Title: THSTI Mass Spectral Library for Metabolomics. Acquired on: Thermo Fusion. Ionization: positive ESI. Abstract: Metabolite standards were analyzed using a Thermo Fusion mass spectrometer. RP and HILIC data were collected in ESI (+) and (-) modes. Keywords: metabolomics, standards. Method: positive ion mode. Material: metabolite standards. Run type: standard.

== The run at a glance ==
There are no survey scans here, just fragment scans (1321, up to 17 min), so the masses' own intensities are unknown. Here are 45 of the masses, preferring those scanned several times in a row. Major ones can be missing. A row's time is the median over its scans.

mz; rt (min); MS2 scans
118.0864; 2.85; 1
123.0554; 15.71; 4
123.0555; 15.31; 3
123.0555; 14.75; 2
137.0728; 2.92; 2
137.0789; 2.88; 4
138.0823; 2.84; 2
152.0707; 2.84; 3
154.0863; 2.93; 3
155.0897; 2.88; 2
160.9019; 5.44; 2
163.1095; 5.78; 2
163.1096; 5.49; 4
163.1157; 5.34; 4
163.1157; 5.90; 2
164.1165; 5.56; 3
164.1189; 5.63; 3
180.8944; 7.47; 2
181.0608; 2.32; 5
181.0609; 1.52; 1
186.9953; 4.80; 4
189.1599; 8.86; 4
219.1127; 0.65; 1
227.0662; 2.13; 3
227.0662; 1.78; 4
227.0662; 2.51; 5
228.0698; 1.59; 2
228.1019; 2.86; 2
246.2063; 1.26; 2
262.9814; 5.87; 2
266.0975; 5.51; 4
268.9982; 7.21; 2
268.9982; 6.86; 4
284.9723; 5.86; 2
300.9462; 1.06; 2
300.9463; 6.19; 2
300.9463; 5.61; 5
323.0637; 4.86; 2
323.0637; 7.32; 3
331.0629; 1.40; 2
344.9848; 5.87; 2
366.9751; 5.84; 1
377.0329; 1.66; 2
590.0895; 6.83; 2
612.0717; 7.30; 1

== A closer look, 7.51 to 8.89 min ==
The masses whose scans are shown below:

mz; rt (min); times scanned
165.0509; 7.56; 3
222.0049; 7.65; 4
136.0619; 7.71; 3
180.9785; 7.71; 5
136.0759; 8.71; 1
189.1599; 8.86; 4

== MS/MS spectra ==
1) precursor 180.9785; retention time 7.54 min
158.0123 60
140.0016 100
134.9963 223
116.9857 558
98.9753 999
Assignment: Likely inorganic or metal-containing ion. Estimated probability 0.80.

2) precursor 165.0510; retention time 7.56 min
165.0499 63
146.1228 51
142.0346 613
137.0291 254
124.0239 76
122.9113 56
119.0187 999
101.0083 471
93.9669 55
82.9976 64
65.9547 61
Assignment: Probably not a sample metabolite as such: magnesium adduct ion, MgC6H9N2O2+. Estimated probability 0.65.

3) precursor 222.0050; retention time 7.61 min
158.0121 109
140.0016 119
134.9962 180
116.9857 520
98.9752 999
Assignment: Probably not a sample metabolite as such: calcium adduct ion, CaC6H9NO4Na+. Estimated probability 0.94.

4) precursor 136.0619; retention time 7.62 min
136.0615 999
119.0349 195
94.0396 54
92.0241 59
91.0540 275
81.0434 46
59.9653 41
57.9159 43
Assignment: Ion formula C5H6N5+; adduct and structure open.

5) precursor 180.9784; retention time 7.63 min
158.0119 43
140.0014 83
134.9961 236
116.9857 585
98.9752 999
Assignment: Likely inorganic or metal-containing ion. Estimated probability 0.80.

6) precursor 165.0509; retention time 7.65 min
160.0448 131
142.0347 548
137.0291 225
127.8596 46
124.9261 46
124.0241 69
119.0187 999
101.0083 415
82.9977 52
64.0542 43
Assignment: Probably not a sample metabolite as such: magnesium adduct ion, MgC6H9N2O2+. Estimated probability 0.76.

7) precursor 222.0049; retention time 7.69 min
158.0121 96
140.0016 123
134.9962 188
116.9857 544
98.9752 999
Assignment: Probably not a sample metabolite as such: calcium adduct ion, CaC6H9NO4Na+. Estimated probability 0.94.

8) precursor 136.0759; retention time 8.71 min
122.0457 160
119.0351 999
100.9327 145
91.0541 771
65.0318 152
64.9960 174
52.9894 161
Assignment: Tentative composition C8H10NO+.

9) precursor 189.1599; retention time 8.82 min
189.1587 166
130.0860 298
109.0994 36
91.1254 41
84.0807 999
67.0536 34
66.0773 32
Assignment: Ion formula C9H21N2O2+; adduct and structure open. Estimated probability 1.00. Class: Carboxylic acids and derivatives.
Annotated peaks: m/z 84.0807 C5H10N+; m/z 130.0860 C6H12NO2+ (C3H9N lost); m/z 189.1587 C9H21N2O2+ precursor

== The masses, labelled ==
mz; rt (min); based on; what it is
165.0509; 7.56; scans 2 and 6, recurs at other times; probably a magnesium adduct ion (perhaps background, or a peak's tail)
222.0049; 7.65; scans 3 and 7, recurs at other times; probably a calcium adduct ion (perhaps background, or a peak's tail)
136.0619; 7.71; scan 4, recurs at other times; probably C5H6N5+ (perhaps background, or a peak's tail)
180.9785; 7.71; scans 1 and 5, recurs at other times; probably an inorganic or metal-containing ion (perhaps background, or a peak's tail)
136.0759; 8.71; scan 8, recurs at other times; tentatively C8H10NO+ (perhaps background, or a peak's tail)
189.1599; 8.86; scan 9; C9H21N2O2+